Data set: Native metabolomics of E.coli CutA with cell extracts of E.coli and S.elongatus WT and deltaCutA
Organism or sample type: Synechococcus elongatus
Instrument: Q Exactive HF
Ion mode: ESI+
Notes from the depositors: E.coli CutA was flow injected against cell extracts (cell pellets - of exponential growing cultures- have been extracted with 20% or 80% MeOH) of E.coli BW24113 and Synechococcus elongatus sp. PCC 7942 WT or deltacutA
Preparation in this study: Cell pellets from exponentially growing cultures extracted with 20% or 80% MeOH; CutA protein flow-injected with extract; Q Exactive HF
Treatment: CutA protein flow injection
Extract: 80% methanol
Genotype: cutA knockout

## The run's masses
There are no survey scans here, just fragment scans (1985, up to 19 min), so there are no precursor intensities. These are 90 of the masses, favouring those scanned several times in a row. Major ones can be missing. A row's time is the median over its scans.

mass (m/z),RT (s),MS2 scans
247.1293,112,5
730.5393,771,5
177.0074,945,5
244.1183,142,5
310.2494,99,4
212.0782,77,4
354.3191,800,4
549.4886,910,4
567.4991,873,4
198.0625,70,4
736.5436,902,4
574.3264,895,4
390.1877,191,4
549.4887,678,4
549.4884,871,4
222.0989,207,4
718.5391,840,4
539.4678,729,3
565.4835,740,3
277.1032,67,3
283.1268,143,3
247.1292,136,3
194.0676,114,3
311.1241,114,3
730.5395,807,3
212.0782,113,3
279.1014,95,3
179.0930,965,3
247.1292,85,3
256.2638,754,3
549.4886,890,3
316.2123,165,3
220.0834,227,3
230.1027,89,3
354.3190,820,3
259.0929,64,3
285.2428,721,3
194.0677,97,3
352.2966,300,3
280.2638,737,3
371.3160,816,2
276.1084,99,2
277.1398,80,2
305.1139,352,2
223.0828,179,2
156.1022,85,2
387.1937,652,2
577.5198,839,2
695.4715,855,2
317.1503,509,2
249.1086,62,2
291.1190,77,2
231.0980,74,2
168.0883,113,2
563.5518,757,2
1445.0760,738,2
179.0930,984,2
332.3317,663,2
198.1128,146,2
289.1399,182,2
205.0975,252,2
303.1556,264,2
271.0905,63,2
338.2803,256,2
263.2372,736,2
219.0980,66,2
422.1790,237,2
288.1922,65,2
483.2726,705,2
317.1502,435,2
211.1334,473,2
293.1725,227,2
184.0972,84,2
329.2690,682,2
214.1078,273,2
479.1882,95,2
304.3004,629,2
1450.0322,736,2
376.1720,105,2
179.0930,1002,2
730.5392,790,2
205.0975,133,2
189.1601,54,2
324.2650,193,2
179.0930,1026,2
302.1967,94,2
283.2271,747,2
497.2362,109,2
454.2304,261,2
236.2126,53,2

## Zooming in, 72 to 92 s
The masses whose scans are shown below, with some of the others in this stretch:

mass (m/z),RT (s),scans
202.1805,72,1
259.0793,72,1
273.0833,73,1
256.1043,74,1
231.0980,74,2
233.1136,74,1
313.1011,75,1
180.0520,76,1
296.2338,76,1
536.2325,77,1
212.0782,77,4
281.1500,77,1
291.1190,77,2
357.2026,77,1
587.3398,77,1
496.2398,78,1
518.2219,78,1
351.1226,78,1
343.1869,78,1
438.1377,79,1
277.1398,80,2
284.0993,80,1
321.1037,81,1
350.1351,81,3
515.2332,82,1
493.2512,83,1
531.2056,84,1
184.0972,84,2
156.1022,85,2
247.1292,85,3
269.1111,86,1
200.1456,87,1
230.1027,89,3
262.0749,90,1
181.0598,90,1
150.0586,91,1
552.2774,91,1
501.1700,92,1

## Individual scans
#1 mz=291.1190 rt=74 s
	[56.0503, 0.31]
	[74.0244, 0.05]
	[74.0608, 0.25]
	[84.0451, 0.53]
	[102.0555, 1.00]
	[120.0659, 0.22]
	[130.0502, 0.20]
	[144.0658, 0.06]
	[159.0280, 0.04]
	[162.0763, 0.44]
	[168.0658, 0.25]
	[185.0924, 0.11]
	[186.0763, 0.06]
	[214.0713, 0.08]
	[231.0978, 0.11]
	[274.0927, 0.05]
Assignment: Ion C11H19N2O7+, likely [M+H]+ of C11H18N2O7; structure open. Confidence 1.00. Class: Carboxylic acids and derivatives.
Ranked candidates for C11H18N2O7 [M+H]+: CC(=O)OCCC(NC(=O)CCC(N)C(=O)O)C(=O)O (in silico), p=0.12; not listed, p=0.88
Fragment ions: 56.0503 C3H6N+; 74.0244 C2H4NO2+; 74.0608 C3H8NO+; 84.0451 C4H6NO+; 102.0555 C4H8NO2+ (loss of C7H11NO5); 120.0659 C4H10NO3+ (loss of C7H9NO4); 130.0502 C5H8NO3+ (loss of C6H11NO4); 144.0658 C6H10NO3+ (loss of C5H9NO4); 162.0763 C6H12NO4+ (loss of C5H7NO3); 168.0658 C8H10NO3+ (loss of C3H9NO4); 185.0924 C8H13N2O3+ (loss of C3H6O4); 186.0763 C8H12NO4+ (loss of C3H7NO3); 214.0713 C9H12NO5+ (loss of C2H7NO2); 231.0978 C9H15N2O5+ (loss of C2H4O2); 274.0927 C11H16NO7+ (loss of NH3)

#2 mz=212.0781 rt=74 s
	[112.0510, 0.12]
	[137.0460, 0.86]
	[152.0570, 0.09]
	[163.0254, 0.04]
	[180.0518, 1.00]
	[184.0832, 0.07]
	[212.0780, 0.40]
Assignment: Ion C7H10N5O3+, likely [M+H]+ of C7H9N5O3; structure open. Confidence 0.99.
Fragment ions: 112.0510 C4H6N3O+ (loss of C3H4N2O2); 137.0460 C5H5N4O+ (loss of C2H5NO2); 152.0570 C5H6N5O+ (loss of C2H4O2); 180.0518 C6H6N5O2+ (loss of CH4O); 184.0832 C6H10N5O2+ (loss of CO); 212.0780 C7H10N5O3+ (precursor)

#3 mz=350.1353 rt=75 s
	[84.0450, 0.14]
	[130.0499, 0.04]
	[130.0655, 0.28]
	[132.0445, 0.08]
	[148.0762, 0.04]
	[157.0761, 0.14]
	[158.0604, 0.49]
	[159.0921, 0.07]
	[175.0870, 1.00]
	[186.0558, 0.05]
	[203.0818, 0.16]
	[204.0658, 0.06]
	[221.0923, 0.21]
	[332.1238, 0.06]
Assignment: Ion C16H20N3O6+, likely [M+H]+ of C16H19N3O6; structure open. Confidence 0.98. Class: Carboxylic acids and derivatives.
Ranked candidates for C16H19N3O6 [M+H]+: NC(CCC(=O)NC(CC1C(=O)Nc2ccccc21)C(=O)O)C(=O)O (in silico), p=0.14; not listed, p=0.86
Fragment ions: 84.0450 C4H6NO+; 130.0499 C5H8NO3+; 130.0655 C9H8N+; 132.0445 C8H6NO+; 148.0762 C9H10NO+; 157.0761 C10H9N2+ (loss of C6H11NO6); 158.0604 C10H8NO+ (loss of C6H12N2O5); 159.0921 C10H11N2+ (loss of C6H9NO6); 175.0870 C10H11N2O+ (loss of C6H9NO5); 186.0558 C11H8NO2+ (loss of C5H12N2O4); 203.0818 C11H11N2O2+ (loss of C5H9NO4); 204.0658 C11H10NO3+ (loss of C5H10N2O3); 221.0923 C11H13N2O3+ (loss of C5H7NO3)

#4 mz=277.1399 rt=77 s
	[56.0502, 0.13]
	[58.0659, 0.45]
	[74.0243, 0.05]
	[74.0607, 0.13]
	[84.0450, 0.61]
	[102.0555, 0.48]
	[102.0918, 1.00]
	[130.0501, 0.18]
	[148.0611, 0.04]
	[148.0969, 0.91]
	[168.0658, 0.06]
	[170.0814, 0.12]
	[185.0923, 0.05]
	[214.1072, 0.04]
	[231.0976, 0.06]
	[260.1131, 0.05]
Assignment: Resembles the [M+H]+ spectrum of gamma-Glutamylleucine (CC(C)CC(NC(=O)CCC(N)C(=O)O)C(=O)O, m/z 261.1445); the precursor differs by +O. Likely C11H20N2O6, observed as [M+H]+. The scaffold is a hypothesis.
Fragment ions: 56.0502 C3H6N+; 84.0450 C4H6NO+ (loss of C7H15NO5); 102.0555 C4H8NO2+ (loss of C7H13NO4); 102.0918 C5H12NO+ (loss of C6H9NO5); 130.0501 C5H8NO3+ (loss of C6H13NO3); 148.0969 C6H14NO3+ (loss of C5H7NO3); 214.1072 C10H16NO4+ (loss of CH5NO2); 260.1131 C11H18NO6+ (loss of NH3)

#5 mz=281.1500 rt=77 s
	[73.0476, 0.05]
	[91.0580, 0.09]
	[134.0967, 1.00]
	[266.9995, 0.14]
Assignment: Ion C14H21N2O4+, likely [M+H]+ of C14H20N2O4; structure open. Confidence 0.73. Class: Carboxylic acids and derivatives.
Ranked candidates for C14H20N2O4 [M+H]+: CNC(Cc1ccccc1)C(=O)NC(C(=O)O)C(C)O, p=0.14; 2-[[4-(dimethylamino)phenyl]methylamino]pentanedioic acid, CN(C)c1ccc(CNC(CCC(=O)O)C(=O)O)cc1, p=0.07; not listed, p=0.79
Fragment ions: 134.0967 C9H12N+ (loss of C5H9NO4)

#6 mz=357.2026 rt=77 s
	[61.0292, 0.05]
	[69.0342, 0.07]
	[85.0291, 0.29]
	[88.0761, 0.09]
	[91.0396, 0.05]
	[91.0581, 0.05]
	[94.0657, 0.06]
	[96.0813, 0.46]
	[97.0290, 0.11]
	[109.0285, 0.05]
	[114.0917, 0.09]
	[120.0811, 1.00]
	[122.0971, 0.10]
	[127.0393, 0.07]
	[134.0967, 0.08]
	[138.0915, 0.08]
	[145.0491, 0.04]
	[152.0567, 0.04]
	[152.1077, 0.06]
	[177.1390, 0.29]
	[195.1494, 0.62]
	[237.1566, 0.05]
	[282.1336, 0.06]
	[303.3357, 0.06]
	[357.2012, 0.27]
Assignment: Ion formula probably C17H29N2O6+. Confidence 0.70.
Fragment ions: 61.0292 C2H5O2+; 69.0342 C4H5O+; 85.0291 C4H5O2+; 88.0761 C4H10NO+; 91.0396 C3H7O3+; 94.0657 C6H8N+; 96.0813 C6H10N+; 97.0290 C5H5O2+; 109.0285 C6H5O2+; 114.0917 C6H12NO+; 120.0811 C8H10N+; 122.0971 C8H12N+; 127.0393 C6H7O3+; 134.0967 C9H12N+; 138.0915 C8H12NO+; 145.0491 C6H9O4+; 152.0567 C4H10NO5+; 152.1077 C9H14NO+; 177.1390 C11H17N2+ (loss of C6H12O6); 195.1494 C11H19N2O+ (loss of C6H10O5); 282.1336 C14H20NO5+ (loss of C3H9NO); 357.2012 C17H29N2O6+ (precursor)

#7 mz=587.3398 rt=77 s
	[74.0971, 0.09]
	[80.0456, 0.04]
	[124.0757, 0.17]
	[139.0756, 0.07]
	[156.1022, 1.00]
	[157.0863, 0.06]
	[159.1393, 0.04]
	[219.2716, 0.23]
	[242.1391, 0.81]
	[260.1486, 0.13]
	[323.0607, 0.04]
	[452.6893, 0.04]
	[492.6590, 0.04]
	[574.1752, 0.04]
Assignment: Small ions: 157.0863 C8H13O3+, 156.1022 C8H14NO2+, 74.0971 C4H12N+. No formula scored well. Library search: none.

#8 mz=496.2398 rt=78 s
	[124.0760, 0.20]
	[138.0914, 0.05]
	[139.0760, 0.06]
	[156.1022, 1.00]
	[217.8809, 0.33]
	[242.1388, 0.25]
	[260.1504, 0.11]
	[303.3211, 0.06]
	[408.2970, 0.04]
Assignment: Ion formula probably C21H38NO12+. Confidence 0.73. Class: Organooxygen compounds.
Fragment ions: 124.0760 C7H10NO+; 138.0914 C8H12NO+; 139.0760 C8H11O2+; 156.1022 C8H14NO2+; 242.1388 C12H20NO4+; 260.1504 C12H22NO5+

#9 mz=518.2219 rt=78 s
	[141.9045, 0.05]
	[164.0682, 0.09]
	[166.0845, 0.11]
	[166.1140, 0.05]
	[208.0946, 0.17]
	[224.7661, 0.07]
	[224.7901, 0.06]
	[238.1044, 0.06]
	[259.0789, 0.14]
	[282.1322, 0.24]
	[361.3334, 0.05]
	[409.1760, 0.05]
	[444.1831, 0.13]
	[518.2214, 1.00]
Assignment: Ion formula probably C21H37NNaO12+. Confidence 0.72. Class: Organooxygen compounds. This ion alone may not settle the call.
Fragment ions: 164.0682 C7H11NNaO2+; 166.0845 C7H13NNaO2+; 208.0946 C9H15NNaO3+; 259.0789 C9H16NaO7+; 282.1322 C12H21NNaO5+; 518.2214 C21H37NNaO12+ (precursor)

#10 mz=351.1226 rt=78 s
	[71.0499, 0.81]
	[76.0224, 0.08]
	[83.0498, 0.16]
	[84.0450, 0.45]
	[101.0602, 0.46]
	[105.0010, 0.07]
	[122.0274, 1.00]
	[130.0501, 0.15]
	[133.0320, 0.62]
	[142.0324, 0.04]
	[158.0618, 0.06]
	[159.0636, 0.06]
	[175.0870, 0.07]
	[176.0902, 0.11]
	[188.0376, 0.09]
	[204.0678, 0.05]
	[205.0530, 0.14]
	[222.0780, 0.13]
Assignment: Ion C13H23N2O7S+, likely [M+H]+ of C13H22N2O7S; structure open. Confidence 0.95. Class: Carboxylic acids and derivatives.
Fragment ions: 71.0499 C4H7O+; 76.0224 C2H6NS+; 83.0498 C5H7O+; 84.0450 C4H6NO+; 101.0602 C5H9O2+; 105.0010 C3H5O2S+; 122.0274 C3H8NO2S+; 130.0501 C5H8NO3+; 133.0320 C5H9O2S+; 142.0324 C6H8NOS+; 175.0870 C10H11N2O+; 205.0530 C8H13O4S+ (loss of C5H10N2O3)

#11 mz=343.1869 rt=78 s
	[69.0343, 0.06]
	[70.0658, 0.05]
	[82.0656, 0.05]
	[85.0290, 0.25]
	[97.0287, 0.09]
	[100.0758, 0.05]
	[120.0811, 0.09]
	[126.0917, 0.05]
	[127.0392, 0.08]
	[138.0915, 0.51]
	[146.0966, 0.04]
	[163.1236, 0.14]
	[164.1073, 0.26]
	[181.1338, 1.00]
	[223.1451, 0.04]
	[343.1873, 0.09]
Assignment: Ion C16H27N2O6+, likely [M+H]+ of C16H26N2O6; structure open. Confidence 0.84.
Fragment ions: 69.0343 C4H5O+; 70.0658 C4H8N+; 82.0656 C5H8N+; 85.0290 C4H5O2+; 97.0287 C5H5O2+; 100.0758 C5H10NO+; 120.0811 C8H10N+; 126.0917 C7H12NO+; 127.0392 C6H7O3+; 138.0915 C8H12NO+; 146.0966 C10H12N+ (loss of C6H15NO6); 163.1236 C10H15N2+ (loss of C6H12O6); 164.1073 C10H14NO+ (loss of C6H13NO5); 181.1338 C10H17N2O+ (loss of C6H10O5); 223.1451 C12H19N2O2+ (loss of C4H8O4); 343.1873 C16H27N2O6+ (precursor)

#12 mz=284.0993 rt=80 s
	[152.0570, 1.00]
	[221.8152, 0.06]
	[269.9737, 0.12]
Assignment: Ion C10H14N5O5+, likely [M+H]+ of C10H13N5O5; structure open. Confidence 0.96.
Ranked candidates for C10H13N5O5 [M+H]+: Guanosine, Nc1nc2c(ncn2C2OC(CO)C(O)C2O)c(=O)[nH]1, p=0.29; Crotonoside, Nc1nc(O)nc2c1ncn2C1OC(CO)C(O)C1O, p=0.04; not listed, p=0.67
Fragment ions: 152.0570 C5H6N5O+ (loss of C5H8O4)

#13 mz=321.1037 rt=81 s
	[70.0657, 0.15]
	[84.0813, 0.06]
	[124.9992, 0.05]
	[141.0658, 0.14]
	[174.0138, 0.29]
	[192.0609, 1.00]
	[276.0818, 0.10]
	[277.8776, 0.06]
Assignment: Appears at about the same time as scan 4, and the two masses fit one molecule, C11H20N2O6, as [M+H]+ there and [M+2Na-H]+ here. From this scan alone: Precursor loses CH3NO to 276.0818, C5H7NO3 to 192.0609. Small ions: 84.0813 C5H10N+, 70.0657 C4H8N+. No formula scored well. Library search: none.

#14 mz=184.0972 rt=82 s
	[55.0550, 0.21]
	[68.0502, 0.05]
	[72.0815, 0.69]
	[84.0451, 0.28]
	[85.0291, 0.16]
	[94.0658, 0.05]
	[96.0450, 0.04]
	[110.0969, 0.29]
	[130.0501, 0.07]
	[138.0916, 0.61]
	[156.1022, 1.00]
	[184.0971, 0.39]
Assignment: Composition C9H14NO3+; not identified further. Confidence 1.00. Class: Carboxylic acids and derivatives. May be an in-source fragment.
Fragment ions: 55.0550 C4H7+ (loss of C5H7NO3); 68.0502 C4H6N+ (loss of C5H8O3); 72.0815 C4H10N+ (loss of C5H4O3); 84.0451 C4H6NO+ (loss of C5H8O2); 85.0291 C4H5O2+ (loss of C5H9NO); 94.0658 C6H8N+ (loss of C3H6O3); 96.0450 C5H6NO+ (loss of C4H8O2); 110.0969 C7H12N+ (loss of C2H2O3); 130.0501 C5H8NO3+ (loss of C4H6); 138.0916 C8H12NO+ (loss of CH2O2); 156.1022 C8H14NO2+ (loss of CO); 184.0971 C9H14NO3+ (precursor)

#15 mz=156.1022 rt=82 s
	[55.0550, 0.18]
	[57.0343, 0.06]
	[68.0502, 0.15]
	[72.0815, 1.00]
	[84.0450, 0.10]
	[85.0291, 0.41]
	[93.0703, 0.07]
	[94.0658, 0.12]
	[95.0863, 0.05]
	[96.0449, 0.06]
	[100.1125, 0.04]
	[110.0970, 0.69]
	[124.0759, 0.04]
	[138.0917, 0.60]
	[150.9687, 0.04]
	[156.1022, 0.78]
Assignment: Composition C8H14NO2+; not identified further. Confidence 0.99.
Fragment ions: 55.0550 C4H7+ (loss of C4H7NO2); 57.0343 C3H5O+ (loss of C5H9NO); 68.0502 C4H6N+ (loss of C4H8O2); 72.0815 C4H10N+ (loss of C4H4O2); 84.0450 C4H6NO+ (loss of C4H8O); 85.0291 C4H5O2+ (loss of C4H9N); 93.0703 C7H9+ (loss of CH5NO2); 94.0658 C6H8N+ (loss of C2H6O2); 95.0863 C7H11+ (loss of CH3NO2); 96.0449 C5H6NO+ (loss of C3H8O); 100.1125 C6H14N+ (loss of C2O2); 110.0970 C7H12N+ (loss of CH2O2); 124.0759 C7H10NO+ (loss of CH4O); 138.0917 C8H12NO+ (loss of H2O); 156.1022 C8H14NO2+ (precursor)

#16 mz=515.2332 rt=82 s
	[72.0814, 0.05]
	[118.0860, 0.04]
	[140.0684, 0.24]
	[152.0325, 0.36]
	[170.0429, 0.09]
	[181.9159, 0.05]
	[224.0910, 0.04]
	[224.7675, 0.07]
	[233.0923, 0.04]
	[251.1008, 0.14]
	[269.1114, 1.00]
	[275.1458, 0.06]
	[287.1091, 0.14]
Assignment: [2M+Na]+ of C10H18N2O5; best candidate, uncertain: gamma-glutamylvaline, CC(C)C(NC(=O)CCC(N)C(=O)O)C(=O)O. Confidence 0.65. Class: Carboxylic acids and derivatives. This ion alone may not settle the call.
Fragment ions: 72.0814 C4H10N+; 118.0860 C5H12NO2+; 140.0684 C5H11NNaO2+; 152.0325 C5H7NNaO3+; 170.0429 C5H9NNaO4+; 233.0923 C12H13N2O3+; 251.1008 C10H16N2NaO4+; 269.1114 C10H18N2NaO5+; 287.1091 C8H19N2O9+

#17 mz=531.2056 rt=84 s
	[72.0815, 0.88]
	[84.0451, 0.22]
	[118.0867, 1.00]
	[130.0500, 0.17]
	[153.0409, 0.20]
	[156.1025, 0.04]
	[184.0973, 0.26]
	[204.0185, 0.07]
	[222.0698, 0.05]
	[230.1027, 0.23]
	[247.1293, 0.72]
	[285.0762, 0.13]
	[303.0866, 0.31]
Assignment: Elutes with scan 16, and together they fit one molecule, C10H18N2O5, as [2M+Na]+ there and [2M+K]+ here. Going by this scan only: Small ions: 130.0500 C5H8NO3+, 118.0867 C5H12NO2+, 84.0451 C4H6NO+. No formula scored well. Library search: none.

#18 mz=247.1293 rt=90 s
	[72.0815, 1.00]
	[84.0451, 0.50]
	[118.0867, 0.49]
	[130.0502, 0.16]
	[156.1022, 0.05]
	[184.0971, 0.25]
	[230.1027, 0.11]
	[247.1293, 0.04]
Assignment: Appears at about the same time as scan 16, and the two masses fit one molecule, C10H18N2O5, as [2M+Na]+ there and [M+H]+ here. [M+H]+ of C10H18N2O5, probably gamma-glutamylvaline, CC(C)C(NC(=O)CCC(N)C(=O)O)C(=O)O. Confidence 0.71. Class: Carboxylic acids and derivatives.
Ranked candidates for C10H18N2O5 [M+H]+: gamma-glutamylvaline, CC(C)C(NC(=O)CCC(N)C(=O)O)C(=O)O, p=0.71; 2-amino-5-[[(1S)-1-carboxybutyl]amino]-5-oxopentanoic acid, CCCC(NC(=O)CCC(N)C(=O)O)C(=O)O, p=0.04; not listed, p=0.25
Fragment ions: 72.0815 C4H10N+ valine immonium; 84.0451 C4H6NO+ (loss of C6H13NO4); 118.0867 C5H12NO2+ (piece *NC(C(=O)O)C(C)C); 130.0502 C5H8NO3+ (piece *C(=O)CCC(N)C(=O)O); 156.1022 C8H14NO2+ (loss of C2H5NO3); 184.0971 C9H14NO3+ (loss of CH5NO2); 230.1027 C10H16NO5+ (loss of NH3); 247.1293 C10H19N2O5+ (precursor)

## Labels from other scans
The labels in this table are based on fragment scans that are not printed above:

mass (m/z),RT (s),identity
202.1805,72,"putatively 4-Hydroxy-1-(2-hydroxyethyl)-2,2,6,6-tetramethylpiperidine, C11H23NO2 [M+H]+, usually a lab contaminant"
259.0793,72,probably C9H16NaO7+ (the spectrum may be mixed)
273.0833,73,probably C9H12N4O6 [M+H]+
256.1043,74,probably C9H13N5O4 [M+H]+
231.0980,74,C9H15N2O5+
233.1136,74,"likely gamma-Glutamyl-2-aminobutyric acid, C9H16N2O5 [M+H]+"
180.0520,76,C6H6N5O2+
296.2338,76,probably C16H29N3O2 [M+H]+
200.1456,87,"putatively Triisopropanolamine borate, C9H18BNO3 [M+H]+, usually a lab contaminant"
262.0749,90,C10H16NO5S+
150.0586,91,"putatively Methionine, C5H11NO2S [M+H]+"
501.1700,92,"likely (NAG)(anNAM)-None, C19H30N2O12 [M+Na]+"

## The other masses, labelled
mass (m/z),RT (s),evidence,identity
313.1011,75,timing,probably [M+Na]+ of the molecule that gives 291.1190 (C11H18N2O7)
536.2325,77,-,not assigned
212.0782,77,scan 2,probably C7H9N5O3 [M+H]+
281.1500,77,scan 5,probably C14H20N2O4 [M+H]+
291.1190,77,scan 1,probably C11H18N2O7 [M+H]+
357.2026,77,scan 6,tentatively C17H29N2O6+
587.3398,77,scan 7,not assigned
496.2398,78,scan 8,tentatively C21H38NO12+
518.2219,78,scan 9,tentatively C21H37NNaO12+
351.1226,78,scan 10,probably C13H22N2O7S [M+H]+
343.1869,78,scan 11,probably C16H26N2O6 [M+H]+
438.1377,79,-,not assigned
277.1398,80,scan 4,probably C11H20N2O6 [M+H]+
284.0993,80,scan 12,probably C10H13N5O5 [M+H]+
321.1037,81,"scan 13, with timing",probably [M+2Na-H]+ of the molecule that gives 277.1398 (C11H20N2O6)
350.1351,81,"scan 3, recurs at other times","probably C16H19N3O6 [M+H]+ (perhaps background, or a peak's tail)"
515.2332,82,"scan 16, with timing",probably [2M+Na]+ of the molecule that gives 247.1292 (likely gamma-glutamylvaline)
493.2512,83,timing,probably [2M+H]+ of the molecule that gives 247.1292 (likely gamma-glutamylvaline)
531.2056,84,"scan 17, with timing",probably [2M+K]+ of the molecule that gives 247.1292 (likely gamma-glutamylvaline)
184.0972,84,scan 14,C9H14NO3+
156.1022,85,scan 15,C8H14NO2+
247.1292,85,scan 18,"likely gamma-glutamylvaline, C10H18N2O5 [M+H]+"
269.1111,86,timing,probably [M+Na]+ of the molecule that gives 247.1292 (likely gamma-glutamylvaline)
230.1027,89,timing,probably [M+H-NH3]+ of the molecule that gives 247.1292 (likely gamma-glutamylvaline)
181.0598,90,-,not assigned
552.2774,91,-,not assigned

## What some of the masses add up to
- At 77 s, 2 masses probably come from one molecule, C11H18N2O7: 291.1190 [M+H]+ and 313.1011 [M+Na]+.
- At 80 s, 2 masses probably come from one molecule, C11H20N2O6: 277.1398 [M+H]+ and 321.1037 [M+2Na-H]+.
- At 85 s, 6 masses probably come from one molecule, likely gamma-glutamylvaline (C10H18N2O5): 247.1292 [M+H]+, 269.1111 [M+Na]+, 493.2512 [2M+H]+, 515.2332 [2M+Na]+, 531.2056 [2M+K]+ and 230.1027 [M+H-NH3]+.